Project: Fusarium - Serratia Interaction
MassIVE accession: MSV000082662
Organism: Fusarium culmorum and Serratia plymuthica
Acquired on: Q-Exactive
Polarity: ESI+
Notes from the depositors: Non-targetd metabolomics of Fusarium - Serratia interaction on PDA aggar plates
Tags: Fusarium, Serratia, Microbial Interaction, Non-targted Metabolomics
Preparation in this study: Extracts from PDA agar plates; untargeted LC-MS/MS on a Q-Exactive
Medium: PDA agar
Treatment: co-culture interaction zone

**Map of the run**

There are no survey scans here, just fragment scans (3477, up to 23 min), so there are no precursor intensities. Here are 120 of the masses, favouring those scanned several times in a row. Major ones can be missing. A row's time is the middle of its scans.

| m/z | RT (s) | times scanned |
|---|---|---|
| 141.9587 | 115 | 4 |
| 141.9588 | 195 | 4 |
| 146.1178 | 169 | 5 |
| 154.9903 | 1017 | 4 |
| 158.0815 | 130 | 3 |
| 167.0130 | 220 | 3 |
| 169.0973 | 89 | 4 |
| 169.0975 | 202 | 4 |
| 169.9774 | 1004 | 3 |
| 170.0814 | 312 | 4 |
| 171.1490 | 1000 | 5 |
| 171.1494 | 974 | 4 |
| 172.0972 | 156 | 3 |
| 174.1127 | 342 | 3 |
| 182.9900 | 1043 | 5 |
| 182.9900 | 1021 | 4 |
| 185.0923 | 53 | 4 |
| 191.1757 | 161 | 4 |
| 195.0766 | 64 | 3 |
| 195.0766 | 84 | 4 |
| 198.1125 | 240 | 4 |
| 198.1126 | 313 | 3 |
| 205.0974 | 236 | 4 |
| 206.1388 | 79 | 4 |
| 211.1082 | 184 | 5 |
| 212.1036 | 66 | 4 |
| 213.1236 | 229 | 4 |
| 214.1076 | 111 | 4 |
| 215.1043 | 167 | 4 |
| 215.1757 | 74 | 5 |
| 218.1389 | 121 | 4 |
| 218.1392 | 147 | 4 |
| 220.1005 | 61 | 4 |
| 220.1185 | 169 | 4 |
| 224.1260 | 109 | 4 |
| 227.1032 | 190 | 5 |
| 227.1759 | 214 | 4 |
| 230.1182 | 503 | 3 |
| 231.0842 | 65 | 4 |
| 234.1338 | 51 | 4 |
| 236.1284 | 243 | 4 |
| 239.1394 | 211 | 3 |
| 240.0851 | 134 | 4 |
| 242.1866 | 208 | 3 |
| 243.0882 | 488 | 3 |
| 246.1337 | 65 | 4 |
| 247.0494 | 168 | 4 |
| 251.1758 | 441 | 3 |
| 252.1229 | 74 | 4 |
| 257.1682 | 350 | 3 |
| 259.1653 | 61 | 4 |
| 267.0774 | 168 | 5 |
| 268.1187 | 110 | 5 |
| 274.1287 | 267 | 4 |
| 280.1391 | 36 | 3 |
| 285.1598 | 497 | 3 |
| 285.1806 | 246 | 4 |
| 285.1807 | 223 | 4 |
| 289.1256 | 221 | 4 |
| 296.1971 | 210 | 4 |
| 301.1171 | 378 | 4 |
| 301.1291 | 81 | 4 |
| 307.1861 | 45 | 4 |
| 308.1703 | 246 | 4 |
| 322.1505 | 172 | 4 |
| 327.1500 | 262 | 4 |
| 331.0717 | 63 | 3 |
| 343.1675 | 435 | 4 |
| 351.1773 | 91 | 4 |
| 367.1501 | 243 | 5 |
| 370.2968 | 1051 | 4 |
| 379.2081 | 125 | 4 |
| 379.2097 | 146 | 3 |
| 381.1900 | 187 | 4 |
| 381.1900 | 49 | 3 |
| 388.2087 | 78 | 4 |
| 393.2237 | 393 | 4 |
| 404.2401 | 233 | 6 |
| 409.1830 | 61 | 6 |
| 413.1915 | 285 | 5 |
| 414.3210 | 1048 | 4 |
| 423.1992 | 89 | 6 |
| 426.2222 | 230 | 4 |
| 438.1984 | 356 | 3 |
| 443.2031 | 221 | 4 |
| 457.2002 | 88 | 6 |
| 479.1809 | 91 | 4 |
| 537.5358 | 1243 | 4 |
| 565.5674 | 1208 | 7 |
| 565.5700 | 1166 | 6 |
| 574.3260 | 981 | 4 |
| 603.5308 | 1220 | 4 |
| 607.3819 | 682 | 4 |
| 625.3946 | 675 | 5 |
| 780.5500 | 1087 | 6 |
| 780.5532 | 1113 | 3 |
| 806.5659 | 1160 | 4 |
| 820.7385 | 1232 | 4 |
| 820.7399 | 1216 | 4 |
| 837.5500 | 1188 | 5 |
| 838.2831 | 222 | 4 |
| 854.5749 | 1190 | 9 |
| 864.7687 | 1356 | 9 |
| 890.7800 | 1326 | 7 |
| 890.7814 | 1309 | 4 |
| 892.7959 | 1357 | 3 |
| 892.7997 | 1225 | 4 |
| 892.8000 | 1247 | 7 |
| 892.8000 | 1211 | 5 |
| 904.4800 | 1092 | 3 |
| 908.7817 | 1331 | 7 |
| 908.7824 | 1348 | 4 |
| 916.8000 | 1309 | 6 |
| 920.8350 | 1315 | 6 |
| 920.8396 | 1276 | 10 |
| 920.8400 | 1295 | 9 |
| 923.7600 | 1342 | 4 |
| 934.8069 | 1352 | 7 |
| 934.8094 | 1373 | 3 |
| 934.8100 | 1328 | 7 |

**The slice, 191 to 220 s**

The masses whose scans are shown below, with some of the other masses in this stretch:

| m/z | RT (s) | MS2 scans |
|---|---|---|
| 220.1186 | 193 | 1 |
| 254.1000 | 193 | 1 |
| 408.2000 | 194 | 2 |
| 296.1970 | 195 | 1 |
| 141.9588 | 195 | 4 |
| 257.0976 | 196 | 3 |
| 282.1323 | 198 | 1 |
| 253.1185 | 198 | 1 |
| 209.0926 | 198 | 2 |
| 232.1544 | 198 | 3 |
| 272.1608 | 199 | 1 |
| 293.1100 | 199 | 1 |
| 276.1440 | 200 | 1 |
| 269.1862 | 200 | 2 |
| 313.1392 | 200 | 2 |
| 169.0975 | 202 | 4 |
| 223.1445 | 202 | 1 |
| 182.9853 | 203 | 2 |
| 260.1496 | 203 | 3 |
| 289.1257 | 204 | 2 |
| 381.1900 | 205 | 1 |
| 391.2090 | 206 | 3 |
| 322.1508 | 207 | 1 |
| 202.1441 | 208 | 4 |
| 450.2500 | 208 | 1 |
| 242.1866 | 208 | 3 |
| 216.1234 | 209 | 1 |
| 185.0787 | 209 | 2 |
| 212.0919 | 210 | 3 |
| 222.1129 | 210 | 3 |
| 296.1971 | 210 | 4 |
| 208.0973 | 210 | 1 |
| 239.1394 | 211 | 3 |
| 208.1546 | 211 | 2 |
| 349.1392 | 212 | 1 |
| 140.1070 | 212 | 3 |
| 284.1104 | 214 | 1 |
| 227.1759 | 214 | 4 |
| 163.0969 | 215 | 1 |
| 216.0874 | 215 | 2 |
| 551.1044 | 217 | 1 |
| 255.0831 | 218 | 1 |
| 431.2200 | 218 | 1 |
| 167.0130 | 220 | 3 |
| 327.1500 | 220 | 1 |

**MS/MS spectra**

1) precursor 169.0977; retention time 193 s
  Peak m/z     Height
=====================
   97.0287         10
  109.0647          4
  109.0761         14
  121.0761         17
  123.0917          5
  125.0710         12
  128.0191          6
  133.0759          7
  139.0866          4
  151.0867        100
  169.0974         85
Composition C8H13N2O2+; not identified further. Estimated probability 1.00. Class: Diazines.
Fragment ions: 97.0287 C5H5O2+ (loss of C3H8N2); 109.0647 C7H9O+ (loss of CH4N2O); 109.0761 C6H9N2+ (loss of C2H4O2); 121.0761 C7H9N2+ (loss of CH4O2); 123.0917 C7H11N2+ (loss of CH2O2); 125.0710 C6H9N2O+ (loss of C2H4O); 133.0759 C8H9N2+ (loss of 2 H2O); 151.0867 C8H11N2O+ (loss of H2O); 169.0974 precursor

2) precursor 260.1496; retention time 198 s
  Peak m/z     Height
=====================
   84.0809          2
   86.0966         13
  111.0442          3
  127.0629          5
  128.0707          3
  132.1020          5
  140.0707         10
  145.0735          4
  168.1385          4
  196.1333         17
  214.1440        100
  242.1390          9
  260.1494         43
Ion C12H22NO5+, likely [M+H]+ of C12H21NO5; structure open. Estimated probability 0.99. Class: Carboxylic acids and derivatives.
Fragment ions: 86.0966 C5H12N+ (loss of C7H10O5); 132.1020 C6H14NO2+ (loss of C6H8O3); 140.0707 C7H10NO2+ (loss of C5H12O3); 196.1333 C11H18NO2+ (loss of CH2O2 + H2O); 214.1440 C11H20NO3+ (loss of CH2O2); 242.1390 C12H20NO4+ (loss of H2O); 260.1494 precursor

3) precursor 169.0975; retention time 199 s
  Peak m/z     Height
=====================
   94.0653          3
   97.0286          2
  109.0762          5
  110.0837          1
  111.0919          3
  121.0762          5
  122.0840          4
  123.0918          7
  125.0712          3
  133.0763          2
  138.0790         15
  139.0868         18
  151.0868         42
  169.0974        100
Composition C8H13N2O2+; not identified further. Estimated probability 1.00. Class: Diazines.
Fragment ions: 94.0653 C6H8N+ (loss of C2H5NO2); 97.0286 C5H5O2+ (loss of C3H8N2); 109.0762 C6H9N2+ (loss of C2H4O2); 111.0919 C6H11N2+ (loss of C2H2O2); 121.0762 C7H9N2+ (loss of CH4O2); 123.0918 C7H11N2+ (loss of CH2O2); 125.0712 C6H9N2O+ (loss of C2H4O); 133.0763 C8H9N2+ (loss of 2 H2O); 138.0790 C7H10N2O+•; 139.0868 C7H11N2O+ (loss of CH2O); 151.0868 C8H11N2O+ (loss of H2O); 169.0974 precursor

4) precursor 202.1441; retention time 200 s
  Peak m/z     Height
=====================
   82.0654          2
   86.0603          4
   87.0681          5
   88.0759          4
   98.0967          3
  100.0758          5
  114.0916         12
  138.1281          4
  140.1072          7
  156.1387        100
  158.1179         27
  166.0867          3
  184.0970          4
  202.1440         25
Ion C10H20NO3+, likely [M+H]+ of C10H19NO3; structure open. Estimated probability 0.98. Class: Carboxylic acids and derivatives.
Fragment ions: 100.0758 C5H10NO+ (loss of C5H10O2); 114.0916 C6H12NO+ (loss of C4H8O2); 140.1072 C8H14NO+ (loss of C2H6O2); 156.1387 C9H18NO+ (loss of CH2O2); 158.1179 C8H16NO2+ (loss of C2H4O); 202.1440 precursor
Possible structures for C10H19NO3 [M+H]+ (probability): CC(=O)C(C)NC(CC(C)C)C(=O)O (in silico) 13%; none of these 87%

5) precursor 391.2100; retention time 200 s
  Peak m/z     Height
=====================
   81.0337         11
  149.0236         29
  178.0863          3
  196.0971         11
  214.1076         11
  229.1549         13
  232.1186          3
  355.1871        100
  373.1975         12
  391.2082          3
Ion C17H31N2O8+, likely [M+H]+ of C17H30N2O8; structure open. Estimated probability 0.95. Class: Carboxylic acids and derivatives.
Fragment ions: 81.0337 C5H5O+; 149.0236 C8H5O3+; 196.0971 C10H14NO3+ (loss of C7H17NO5); 214.1076 C10H16NO4+ (loss of C7H15NO4); 229.1549 C11H21N2O3+ (loss of C6H10O5); 355.1871 C17H27N2O6+ (loss of 2 H2O); 373.1975 C17H29N2O7+ (loss of H2O); 391.2082 precursor
Possible structures for C17H30N2O8 [M+H]+ (probability): CC(C)CC(NC(=O)C1CCCN1CC(=O)C(O)C(O)C(O)CO)C(=O)O (in silico) 11%; CCC(C)C(NC(=O)C1CCCN1CC(=O)C(O)C(O)C(O)CO)C(=O)O (in silico) 3%; none of these 86%

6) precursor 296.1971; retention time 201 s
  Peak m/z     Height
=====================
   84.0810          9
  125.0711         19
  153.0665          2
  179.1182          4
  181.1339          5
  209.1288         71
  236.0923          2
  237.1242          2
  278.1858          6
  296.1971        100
Ion C15H26N3O3+, likely [M+H]+ of C15H25N3O3; structure open. Estimated probability 0.96.
Fragment ions: 84.0810 C5H10N+; 125.0711 C6H9N2O+ (loss of C9H17NO2); 179.1182 C10H15N2O+ (loss of C5H11NO2); 181.1339 C10H17N2O+ (loss of C5H9NO2); 209.1288 C11H17N2O2+ (loss of C4H9NO); 278.1858 C15H24N3O2+ (loss of H2O); 296.1971 precursor

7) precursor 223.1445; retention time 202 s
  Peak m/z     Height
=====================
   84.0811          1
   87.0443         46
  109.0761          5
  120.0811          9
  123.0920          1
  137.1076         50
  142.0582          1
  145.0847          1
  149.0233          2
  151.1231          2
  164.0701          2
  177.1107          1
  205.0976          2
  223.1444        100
Composition C12H19N2O2+; not identified further. Estimated probability 1.00.
Fragment ions: 87.0443 C4H7O2+ (loss of C8H12N2); 109.0761 C6H9N2+ (loss of C6H10O2); 120.0811 C8H10N+ (loss of C4H9NO2); 137.1076 C8H13N2+ (loss of C4H6O2); 164.0701 C9H10NO2+ (loss of C3H9N); 223.1444 precursor

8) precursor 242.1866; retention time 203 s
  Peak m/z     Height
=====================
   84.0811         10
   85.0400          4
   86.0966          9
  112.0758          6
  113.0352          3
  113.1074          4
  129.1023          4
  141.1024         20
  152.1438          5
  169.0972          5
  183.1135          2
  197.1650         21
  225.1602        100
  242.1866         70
Ion C12H24N3O2+, likely [M+H]+ of C12H23N3O2; structure open. Estimated probability 0.74.
Fragment ions: 84.0811 C5H10N+ (loss of C7H14N2O2); 86.0966 C5H12N+ (loss of C7H12N2O2); 112.0758 C6H10NO+ (loss of C6H14N2O); 113.1074 C6H13N2+ (loss of C6H11NO2); 129.1023 C6H13N2O+ (loss of C6H11NO); 141.1024 C7H13N2O+ (loss of C5H11NO); 152.1438 C10H18N+ (loss of C2H6N2O2); 169.0972 C8H13N2O2+ (loss of C4H11N); 197.1650 C11H21N2O+ (loss of CH3NO); 225.1602 C12H21N2O2+ (loss of NH3); 242.1866 precursor
Possible structures for C12H23N3O2 [M+H]+ (probability): 3-(4-aminobutyl)-6-(2-methylpropyl)piperazine-2,5-dione, CC(C)CC1NC(=O)C(CCCCN)NC1=O 40%; 3-(4-aminobutyl)-6-[(2S)-butan-2-yl]piperazine-2,5-dione, CCC(C)C1NC(=O)C(CCCCN)NC1=O (in silico) 10%; none of these 50%

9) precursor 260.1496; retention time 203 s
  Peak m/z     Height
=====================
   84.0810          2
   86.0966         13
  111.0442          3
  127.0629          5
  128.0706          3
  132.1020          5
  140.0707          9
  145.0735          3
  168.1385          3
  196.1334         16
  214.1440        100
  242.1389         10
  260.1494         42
Ion C12H22NO5+, likely [M+H]+ of C12H21NO5; structure open. Estimated probability 0.99.
Fragment ions: 86.0966 C5H12N+ (loss of C7H10O5); 132.1020 C6H14NO2+ (loss of C6H8O3); 140.0707 C7H10NO2+ (loss of C5H12O3); 196.1334 C11H18NO2+ (loss of CH2O2 + H2O); 214.1440 C11H20NO3+ (loss of CH2O2); 242.1389 C12H20NO4+ (loss of H2O); 260.1494 precursor

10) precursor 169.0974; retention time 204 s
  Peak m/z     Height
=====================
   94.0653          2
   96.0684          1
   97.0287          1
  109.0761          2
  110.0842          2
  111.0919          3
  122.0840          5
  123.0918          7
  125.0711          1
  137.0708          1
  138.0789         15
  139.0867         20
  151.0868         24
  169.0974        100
Composition C8H13N2O2+; not identified further. Estimated probability 1.00. Class: Diazines.
Fragment ions: 94.0653 C6H8N+ (loss of C2H5NO2); 109.0761 C6H9N2+ (loss of C2H4O2); 111.0919 C6H11N2+ (loss of C2H2O2); 122.0840 C7H10N2+•; 123.0918 C7H11N2+ (loss of CH2O2); 138.0789 C7H10N2O+•; 139.0867 C7H11N2O+ (loss of CH2O); 151.0868 C8H11N2O+ (loss of H2O); 169.0974 precursor

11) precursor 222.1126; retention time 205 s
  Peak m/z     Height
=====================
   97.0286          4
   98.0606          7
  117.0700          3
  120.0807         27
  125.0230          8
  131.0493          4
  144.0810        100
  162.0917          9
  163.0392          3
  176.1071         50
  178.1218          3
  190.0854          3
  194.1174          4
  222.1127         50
Composition C12H16NO3+; not identified further. Estimated probability 1.00. Class: Carboxylic acids and derivatives.
Fragment ions: 98.0606 C5H8NO+ (loss of C7H8O2); 120.0807 C8H10N+ (loss of C4H6O3); 125.0230 C6H5O3+ (loss of C6H11N); 144.0810 C10H10N+ (loss of C2H6O3); 162.0917 C10H12NO+ (loss of C2H4O2); 176.1071 C11H14NO+ (loss of CH2O2); 194.1174 C11H16NO2+ (loss of CO); 222.1127 precursor
Possible structures for C12H17NO4 [M+H-H2O]+ (probability): CC(NC(Cc1ccccc1)C(=O)O)C(O)O 18%; none of these 82%

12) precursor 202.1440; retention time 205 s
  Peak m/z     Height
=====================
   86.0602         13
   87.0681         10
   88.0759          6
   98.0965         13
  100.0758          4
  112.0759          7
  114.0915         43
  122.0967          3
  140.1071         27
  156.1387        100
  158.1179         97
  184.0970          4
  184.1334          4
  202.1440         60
Ion C10H20NO3+, likely [M+H]+ of C10H19NO3; structure open. Estimated probability 0.99. Class: Carboxylic acids and derivatives.
Fragment ions: 86.0602 C4H8NO+ (loss of C6H12O2); 88.0759 C4H10NO+ (loss of C6H10O2); 98.0965 C6H12N+ (loss of C4H8O3); 100.0758 C5H10NO+ (loss of C5H10O2); 112.0759 C6H10NO+ (loss of C4H10O2); 114.0915 C6H12NO+ (loss of C4H8O2); 140.1071 C8H14NO+ (loss of C2H6O2); 156.1387 C9H18NO+ (loss of CH2O2); 158.1179 C8H16NO2+ (loss of C2H4O); 184.1334 C10H18NO2+ (loss of H2O); 202.1440 precursor
Possible structures for C10H19NO3 [M+H]+ (probability): CC(=O)C(C)NC(CC(C)C)C(=O)O (in silico) 13%; none of these 87%

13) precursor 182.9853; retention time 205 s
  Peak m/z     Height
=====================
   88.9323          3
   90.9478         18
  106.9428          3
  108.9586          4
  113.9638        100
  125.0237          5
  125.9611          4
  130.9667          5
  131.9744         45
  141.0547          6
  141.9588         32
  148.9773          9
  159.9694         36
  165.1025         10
Reads as inorganic or metal-containing ion. Estimated probability 0.80.

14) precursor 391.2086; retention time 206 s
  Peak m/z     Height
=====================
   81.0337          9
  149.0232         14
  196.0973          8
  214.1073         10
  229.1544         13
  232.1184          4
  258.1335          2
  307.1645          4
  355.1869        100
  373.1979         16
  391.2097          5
Ion C17H31N2O8+, likely [M+H]+ of C17H30N2O8; structure open. Estimated probability 0.96. Class: Carboxylic acids and derivatives.
Fragment ions: 81.0337 C5H5O+; 149.0232 C8H5O3+; 196.0973 C10H14NO3+ (loss of C7H17NO5); 214.1073 C10H16NO4+ (loss of C7H15NO4); 229.1544 C11H21N2O3+ (loss of C6H10O5); 307.1645 C16H23N2O4+; 355.1869 C17H27N2O6+ (loss of 2 H2O); 373.1979 C17H29N2O7+ (loss of H2O); 391.2097 precursor
Possible structures for C17H30N2O8 [M+H]+ (probability): CC(C)CC(NC(=O)C1CCCN1CC(=O)C(O)C(O)C(O)CO)C(=O)O (in silico) 11%; CCC(C)C(NC(=O)C1CCCN1CC(=O)C(O)C(O)C(O)CO)C(=O)O (in silico) 3%; none of these 86%

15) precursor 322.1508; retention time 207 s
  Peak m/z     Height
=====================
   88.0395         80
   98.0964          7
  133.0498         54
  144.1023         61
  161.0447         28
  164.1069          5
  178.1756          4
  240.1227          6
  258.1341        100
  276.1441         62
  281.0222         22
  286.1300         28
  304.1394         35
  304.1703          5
Ion C13H24NO8+, likely [M+H]+ of C13H23NO8; structure open. Estimated probability 0.94. Class: Carboxylic acids and derivatives.
Fragment ions: 88.0395 C3H6NO2+; 98.0964 C6H12N+; 133.0498 C5H9O4+ (loss of C8H15NO4); 144.1023 C7H14NO2+ (loss of C6H10O6); 161.0447 C6H9O5+ (loss of C7H15NO3); 164.1069 C10H14NO+; 240.1227 C12H18NO4+; 258.1341 C12H20NO5+ (loss of CH2O2 + H2O); 276.1441 C12H22NO6+ (loss of CH2O2); 286.1300 C13H20NO6+ (loss of 2 H2O); 304.1394 C13H22NO7+ (loss of H2O)

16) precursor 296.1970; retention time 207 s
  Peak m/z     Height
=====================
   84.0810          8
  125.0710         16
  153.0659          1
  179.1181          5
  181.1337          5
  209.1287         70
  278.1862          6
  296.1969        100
Ion C15H26N3O3+, likely [M+H]+ of C15H25N3O3; structure open. Estimated probability 0.96.
Fragment ions: 84.0810 C5H10N+; 125.0710 C6H9N2O+ (loss of C9H17NO2); 179.1181 C10H15N2O+ (loss of C5H11NO2); 181.1337 C10H17N2O+ (loss of C5H9NO2); 209.1287 C11H17N2O2+ (loss of C4H9NO); 278.1862 C15H24N3O2+ (loss of H2O); 296.1969 precursor

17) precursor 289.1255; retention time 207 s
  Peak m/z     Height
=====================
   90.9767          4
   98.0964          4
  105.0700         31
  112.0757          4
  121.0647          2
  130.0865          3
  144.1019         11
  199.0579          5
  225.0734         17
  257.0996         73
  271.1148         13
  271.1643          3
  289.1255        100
Ion formula probably C11H22NaO7+. This scan alone may not settle the call. Estimated probability 0.65.
Fragment ions: 105.0700 C8H9+; 199.0579 C7H12NaO5+ (loss of C4H10O2); 257.0996 C10H18NaO6+ (loss of CH4O); 271.1148 C11H20NaO6+ (loss of H2O); 289.1255 precursor

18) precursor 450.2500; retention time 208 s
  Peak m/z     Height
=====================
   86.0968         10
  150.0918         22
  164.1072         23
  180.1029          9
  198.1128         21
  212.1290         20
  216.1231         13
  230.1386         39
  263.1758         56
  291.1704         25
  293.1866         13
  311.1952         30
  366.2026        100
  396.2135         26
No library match. No confident formula. Fragments with one fitting formula: 164.1072 C10H14NO+, 150.0918 C9H12NO+, 86.0968 C5H12N+.

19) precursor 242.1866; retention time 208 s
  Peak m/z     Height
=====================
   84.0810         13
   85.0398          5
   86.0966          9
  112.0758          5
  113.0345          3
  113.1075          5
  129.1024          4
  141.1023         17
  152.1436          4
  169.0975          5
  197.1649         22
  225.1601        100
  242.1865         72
Ion C12H24N3O2+, likely [M+H]+ of C12H23N3O2; structure open. Estimated probability 0.74.
Fragment ions: 84.0810 C5H10N+ (loss of C7H14N2O2); 85.0398 C3H5N2O+ (loss of C9H19NO); 86.0966 C5H12N+ (loss of C7H12N2O2); 112.0758 C6H10NO+ (loss of C6H14N2O); 113.1075 C6H13N2+ (loss of C6H11NO2); 141.1023 C7H13N2O+ (loss of C5H11NO); 152.1436 C10H18N+ (loss of C2H6N2O2); 169.0975 C8H13N2O2+ (loss of C4H11N); 197.1649 C11H21N2O+ (loss of CH3NO); 225.1601 C12H21N2O2+ (loss of NH3); 242.1865 precursor
Possible structures for C12H23N3O2 [M+H]+ (probability): 3-(4-aminobutyl)-6-(2-methylpropyl)piperazine-2,5-dione, CC(C)CC1NC(=O)C(CCCCN)NC1=O 40%; 3-(4-aminobutyl)-6-[(2S)-butan-2-yl]piperazine-2,5-dione, CCC(C)C1NC(=O)C(CCCCN)NC1=O (in silico) 10%; none of these 50%

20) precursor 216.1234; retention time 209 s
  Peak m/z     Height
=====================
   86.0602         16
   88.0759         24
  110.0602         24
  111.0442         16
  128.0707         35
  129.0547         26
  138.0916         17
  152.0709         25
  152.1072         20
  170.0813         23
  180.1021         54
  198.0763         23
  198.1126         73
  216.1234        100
Composition C10H18NO4+; not identified further. Estimated probability 1.00.
Fragment ions: 86.0602 C4H8NO+ (loss of C6H10O3); 88.0759 C4H10NO+ (loss of C6H8O3); 110.0602 C6H8NO+ (loss of C4H10O3); 111.0442 C6H7O2+ (loss of C4H11NO2); 128.0707 C6H10NO2+ (loss of C4H8O2); 129.0547 C6H9O3+ (loss of C4H9NO); 138.0916 C8H12NO+ (loss of C2H6O3); 152.0709 C8H10NO2+; 152.1072 C9H14NO+ (loss of CH2O2 + H2O); 170.0813 C8H12NO3+ (loss of C2H6O); 180.1021 C10H14NO2+ (loss of 2 H2O); 198.1126 C10H16NO3+ (loss of H2O); 216.1234 precursor

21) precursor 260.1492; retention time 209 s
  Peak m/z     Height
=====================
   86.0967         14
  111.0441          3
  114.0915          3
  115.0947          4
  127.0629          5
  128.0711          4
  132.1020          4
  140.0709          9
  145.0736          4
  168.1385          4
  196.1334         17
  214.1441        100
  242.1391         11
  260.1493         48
Ion C12H22NO5+, likely [M+H]+ of C12H21NO5; structure open. Estimated probability 0.99. Class: Carboxylic acids and derivatives.
Fragment ions: 86.0967 C5H12N+ (loss of C7H10O5); 132.1020 C6H14NO2+ (loss of C6H8O3); 140.0709 C7H10NO2+ (loss of C5H12O3); 196.1334 C11H18NO2+ (loss of CH2O2 + H2O); 214.1441 C11H20NO3+ (loss of CH2O2); 242.1391 C12H20NO4+ (loss of H2O); 260.1493 precursor

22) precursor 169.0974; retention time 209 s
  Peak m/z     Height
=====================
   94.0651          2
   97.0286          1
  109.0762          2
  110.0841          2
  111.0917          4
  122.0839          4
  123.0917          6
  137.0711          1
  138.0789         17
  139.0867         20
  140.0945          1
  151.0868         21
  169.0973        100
Ion C8H13N2O2+, likely [M+H]+ of C8H12N2O2; structure open. Estimated probability 0.99. Class: Diazines.
Fragment ions: 94.0651 C6H8N+ (loss of C2H5NO2); 109.0762 C6H9N2+ (loss of C2H4O2); 111.0917 C6H11N2+ (loss of C2H2O2); 122.0839 C7H10N2+•; 123.0917 C7H11N2+ (loss of CH2O2); 138.0789 C7H10N2O+•; 139.0867 C7H11N2O+ (loss of CH2O); 151.0868 C8H11N2O+ (loss of H2O); 169.0973 precursor
Possible structures for C8H12N2O2 [M+H]+ (probability): 2-[5-(2-hydroxyethyl)pyrazin-2-yl]ethanol, OCCc1cnc(CCO)cn1 11%; Cc1cnc(C(O)CO)c(C)n1 (in silico) 5%; Cc1ncc(C(O)CO)c(C)n1 (in silico) 4%; Cc1ncc(C(O)CO)nc1C (in silico) 3%; none of these 77%

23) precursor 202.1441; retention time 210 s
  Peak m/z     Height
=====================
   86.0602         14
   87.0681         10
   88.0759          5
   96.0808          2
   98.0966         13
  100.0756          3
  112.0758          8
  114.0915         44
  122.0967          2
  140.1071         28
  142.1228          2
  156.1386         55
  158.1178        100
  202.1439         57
Ion C10H20NO3+, likely [M+H]+ of C10H19NO3; structure open. Estimated probability 0.99. Class: Carboxylic acids and derivatives.
Fragment ions: 86.0602 C4H8NO+ (loss of C6H12O2); 88.0759 C4H10NO+ (loss of C6H10O2); 98.0966 C6H12N+ (loss of C4H8O3); 112.0758 C6H10NO+ (loss of C4H10O2); 114.0915 C6H12NO+ (loss of C4H8O2); 140.1071 C8H14NO+ (loss of C2H6O2); 156.1386 C9H18NO+ (loss of CH2O2); 158.1178 C8H16NO2+ (loss of C2H4O); 202.1439 precursor
Possible structures for C10H19NO3 [M+H]+ (probability): CC(=O)C(C)NC(CC(C)C)C(=O)O (in silico) 13%; none of these 87%

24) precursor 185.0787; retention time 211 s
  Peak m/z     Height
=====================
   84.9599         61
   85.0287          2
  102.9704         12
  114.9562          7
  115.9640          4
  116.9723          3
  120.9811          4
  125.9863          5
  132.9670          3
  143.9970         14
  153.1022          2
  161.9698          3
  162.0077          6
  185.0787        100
Composition C7H14NaO4+; not identified further. Another ion of the same compound would help confirm this.

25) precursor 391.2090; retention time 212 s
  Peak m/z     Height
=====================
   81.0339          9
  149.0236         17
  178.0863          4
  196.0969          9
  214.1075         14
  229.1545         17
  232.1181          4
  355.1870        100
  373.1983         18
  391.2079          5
Ion C17H31N2O8+, likely [M+H]+ of C17H30N2O8; structure open. Estimated probability 0.96. Class: Carboxylic acids and derivatives.
Fragment ions: 81.0339 C5H5O+; 149.0236 C8H5O3+; 196.0969 C10H14NO3+ (loss of C7H17NO5); 214.1075 C10H16NO4+ (loss of C7H15NO4); 229.1545 C11H21N2O3+ (loss of C6H10O5); 232.1181 C10H18NO5+ (loss of C7H13NO3); 355.1870 C17H27N2O6+ (loss of 2 H2O); 373.1983 C17H29N2O7+ (loss of H2O); 391.2079 precursor
Possible structures for C17H30N2O8 [M+H]+ (probability): CC(C)CC(NC(=O)C1CCCN1CC(=O)C(O)C(O)C(O)CO)C(=O)O (in silico) 11%; CCC(C)C(NC(=O)C1CCCN1CC(=O)C(O)C(O)C(O)CO)C(=O)O (in silico) 3%; none of these 86%

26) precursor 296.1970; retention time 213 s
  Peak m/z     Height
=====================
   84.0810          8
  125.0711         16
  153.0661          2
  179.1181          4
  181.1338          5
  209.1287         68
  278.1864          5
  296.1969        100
Ion C15H26N3O3+, likely [M+H]+ of C15H25N3O3; structure open. Estimated probability 0.96.
Fragment ions: 84.0810 C5H10N+; 125.0711 C6H9N2O+ (loss of C9H17NO2); 179.1181 C10H15N2O+ (loss of C5H11NO2); 181.1338 C10H17N2O+ (loss of C5H9NO2); 209.1287 C11H17N2O2+ (loss of C4H9NO); 278.1864 C15H24N3O2+ (loss of H2O); 296.1969 precursor

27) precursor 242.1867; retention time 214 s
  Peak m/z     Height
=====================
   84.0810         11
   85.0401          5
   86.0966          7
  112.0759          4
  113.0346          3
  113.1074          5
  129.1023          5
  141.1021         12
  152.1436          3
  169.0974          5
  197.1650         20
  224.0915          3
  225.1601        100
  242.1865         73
Ion C12H24N3O2+, likely [M+H]+ of C12H23N3O2; structure open. Estimated probability 0.74.
Fragment ions: 84.0810 C5H10N+ (loss of C7H14N2O2); 85.0401 C3H5N2O+ (loss of C9H19NO); 86.0966 C5H12N+ (loss of C7H12N2O2); 112.0759 C6H10NO+ (loss of C6H14N2O); 113.1074 C6H13N2+ (loss of C6H11NO2); 129.1023 C6H13N2O+ (loss of C6H11NO); 141.1021 C7H13N2O+ (loss of C5H11NO); 169.0974 C8H13N2O2+ (loss of C4H11N); 197.1650 C11H21N2O+ (loss of CH3NO); 225.1601 C12H21N2O2+ (loss of NH3); 242.1865 precursor
Possible structures for C12H23N3O2 [M+H]+ (probability): 3-(4-aminobutyl)-6-(2-methylpropyl)piperazine-2,5-dione, CC(C)CC1NC(=O)C(CCCCN)NC1=O 40%; 3-(4-aminobutyl)-6-[(2S)-butan-2-yl]piperazine-2,5-dione, CCC(C)C1NC(=O)C(CCCCN)NC1=O (in silico) 10%; none of these 50%

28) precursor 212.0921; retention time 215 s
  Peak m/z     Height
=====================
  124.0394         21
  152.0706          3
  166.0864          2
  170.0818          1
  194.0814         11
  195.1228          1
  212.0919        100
Ion C10H14NO4+, likely [M+H]+ of C10H13NO4; structure open. Estimated probability 0.71.
Fragment ions: 124.0394 C6H6NO2+ (loss of C4H8O2); 152.0706 C8H10NO2+ (loss of C2H4O2); 166.0864 C9H12NO2+ (loss of CH2O2); 170.0818 C8H12NO3+ (loss of C2H2O); 194.0814 C10H12NO3+ (loss of H2O); 212.0919 precursor
Possible structures for C10H13NO4 [M+H]+ (probability): O=C(OCCOCCO)c1ccncc1 (in silico) 7%; O=C(OCCOCCO)c1cccnc1 (in silico) 4%; none of these 89%

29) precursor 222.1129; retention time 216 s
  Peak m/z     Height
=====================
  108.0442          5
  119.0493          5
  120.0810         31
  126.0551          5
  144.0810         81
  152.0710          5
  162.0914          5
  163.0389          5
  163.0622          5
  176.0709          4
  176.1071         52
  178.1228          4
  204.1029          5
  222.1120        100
Composition C12H16NO3+; not identified further. Estimated probability 1.00. Class: Carboxylic acids and derivatives.
Fragment ions: 108.0442 C6H6NO+ (loss of C6H10O2); 119.0493 C8H7O+ (loss of C4H9NO2); 120.0810 C8H10N+ (loss of C4H6O3); 126.0551 C6H8NO2+ (loss of C6H8O); 144.0810 C10H10N+ (loss of C2H6O3); 152.0710 C8H10NO2+ (loss of C4H6O); 162.0914 C10H12NO+ (loss of C2H4O2); 163.0389 C9H7O3+ (loss of C3H9N); 176.0709 C10H10NO2+ (loss of C2H6O); 176.1071 C11H14NO+ (loss of CH2O2); 178.1228 C11H16NO+ (loss of CO2); 204.1029 C12H14NO2+ (loss of H2O); 222.1120 precursor
Possible structures for C12H17NO4 [M+H-H2O]+ (probability): CC(NC(Cc1ccccc1)C(=O)O)C(O)O 18%; none of these 82%

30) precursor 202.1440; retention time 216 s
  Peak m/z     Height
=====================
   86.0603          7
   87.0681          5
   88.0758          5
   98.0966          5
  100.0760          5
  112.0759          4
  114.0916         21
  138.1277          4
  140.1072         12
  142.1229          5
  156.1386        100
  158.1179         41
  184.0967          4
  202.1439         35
Ion C10H20NO3+, likely [M+H]+ of C10H19NO3; structure open. Estimated probability 0.99. Class: Carboxylic acids and derivatives.
Fragment ions: 86.0603 C4H8NO+ (loss of C6H12O2); 88.0758 C4H10NO+ (loss of C6H10O2); 98.0966 C6H12N+ (loss of C4H8O3); 100.0760 C5H10NO+ (loss of C5H10O2); 112.0759 C6H10NO+ (loss of C4H10O2); 114.0916 C6H12NO+ (loss of C4H8O2); 138.1277 C9H16N+ (loss of CH2O2 + H2O); 140.1072 C8H14NO+ (loss of C2H6O2); 142.1229 C8H16NO+ (loss of C2H4O2); 156.1386 C9H18NO+ (loss of CH2O2); 158.1179 C8H16NO2+ (loss of C2H4O); 202.1439 precursor
Possible structures for C10H19NO3 [M+H]+ (probability): CC(=O)C(C)NC(CC(C)C)C(=O)O (in silico) 13%; none of these 87%

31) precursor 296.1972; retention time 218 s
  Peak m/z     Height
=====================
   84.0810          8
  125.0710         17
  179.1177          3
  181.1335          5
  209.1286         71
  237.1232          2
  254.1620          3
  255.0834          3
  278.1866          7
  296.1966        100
Ion C15H26N3O3+, likely [M+H]+ of C15H25N3O3; structure open. Estimated probability 0.96.
Fragment ions: 84.0810 C5H10N+; 125.0710 C6H9N2O+ (loss of C9H17NO2); 179.1177 C10H15N2O+ (loss of C5H11NO2); 181.1335 C10H17N2O+ (loss of C5H9NO2); 209.1286 C11H17N2O2+ (loss of C4H9NO); 278.1866 C15H24N3O2+ (loss of H2O); 296.1966 precursor

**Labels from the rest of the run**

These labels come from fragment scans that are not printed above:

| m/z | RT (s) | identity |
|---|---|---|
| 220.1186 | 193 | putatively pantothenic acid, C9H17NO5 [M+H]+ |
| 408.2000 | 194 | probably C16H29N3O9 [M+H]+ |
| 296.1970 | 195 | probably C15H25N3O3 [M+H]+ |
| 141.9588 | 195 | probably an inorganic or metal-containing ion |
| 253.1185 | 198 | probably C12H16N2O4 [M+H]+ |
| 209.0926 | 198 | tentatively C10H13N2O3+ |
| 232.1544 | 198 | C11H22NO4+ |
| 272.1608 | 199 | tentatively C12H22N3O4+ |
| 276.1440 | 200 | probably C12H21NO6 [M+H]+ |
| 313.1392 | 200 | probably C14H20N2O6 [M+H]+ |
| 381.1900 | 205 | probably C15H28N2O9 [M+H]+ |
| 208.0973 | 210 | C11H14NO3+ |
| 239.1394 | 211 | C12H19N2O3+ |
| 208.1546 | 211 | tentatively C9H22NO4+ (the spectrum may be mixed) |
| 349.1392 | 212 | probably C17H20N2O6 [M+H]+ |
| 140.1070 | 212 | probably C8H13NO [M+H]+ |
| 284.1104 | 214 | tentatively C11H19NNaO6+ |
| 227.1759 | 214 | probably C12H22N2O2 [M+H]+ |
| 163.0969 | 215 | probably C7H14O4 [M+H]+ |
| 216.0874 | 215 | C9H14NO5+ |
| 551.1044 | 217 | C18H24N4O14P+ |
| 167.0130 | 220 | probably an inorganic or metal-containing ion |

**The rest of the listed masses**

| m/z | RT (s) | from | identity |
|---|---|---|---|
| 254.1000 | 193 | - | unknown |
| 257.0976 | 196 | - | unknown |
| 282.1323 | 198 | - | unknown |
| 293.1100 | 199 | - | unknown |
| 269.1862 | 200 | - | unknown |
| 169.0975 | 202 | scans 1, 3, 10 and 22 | probably C8H12N2O2 [M+H]+ |
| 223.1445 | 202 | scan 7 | C12H19N2O2+ |
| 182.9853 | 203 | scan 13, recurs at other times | probably an inorganic or metal-containing ion (perhaps background, or a peak's tail) |
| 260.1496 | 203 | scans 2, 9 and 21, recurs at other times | probably C12H21NO5 [M+H]+ (perhaps background, or a peak's tail) |
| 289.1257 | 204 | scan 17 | tentatively C11H22NaO7+ |
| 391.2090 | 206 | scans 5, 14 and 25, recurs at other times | probably C17H30N2O8 [M+H]+ (perhaps background, or a peak's tail) |
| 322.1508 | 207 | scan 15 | probably C13H23NO8 [M+H]+ |
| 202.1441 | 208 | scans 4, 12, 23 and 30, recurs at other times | probably C10H19NO3 [M+H]+ (perhaps background, or a peak's tail) |
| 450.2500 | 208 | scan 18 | unknown |
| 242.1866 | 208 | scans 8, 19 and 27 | probably C12H23N3O2 [M+H]+ |
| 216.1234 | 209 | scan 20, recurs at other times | C10H18NO4+ (perhaps background, or a peak's tail) |
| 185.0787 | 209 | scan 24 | probably C7H14NaO4+ |
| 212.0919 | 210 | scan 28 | probably C10H13NO4 [M+H]+ |
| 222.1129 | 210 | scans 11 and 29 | C12H16NO3+ |
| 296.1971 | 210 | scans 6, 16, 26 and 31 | probably C15H25N3O3 [M+H]+ |
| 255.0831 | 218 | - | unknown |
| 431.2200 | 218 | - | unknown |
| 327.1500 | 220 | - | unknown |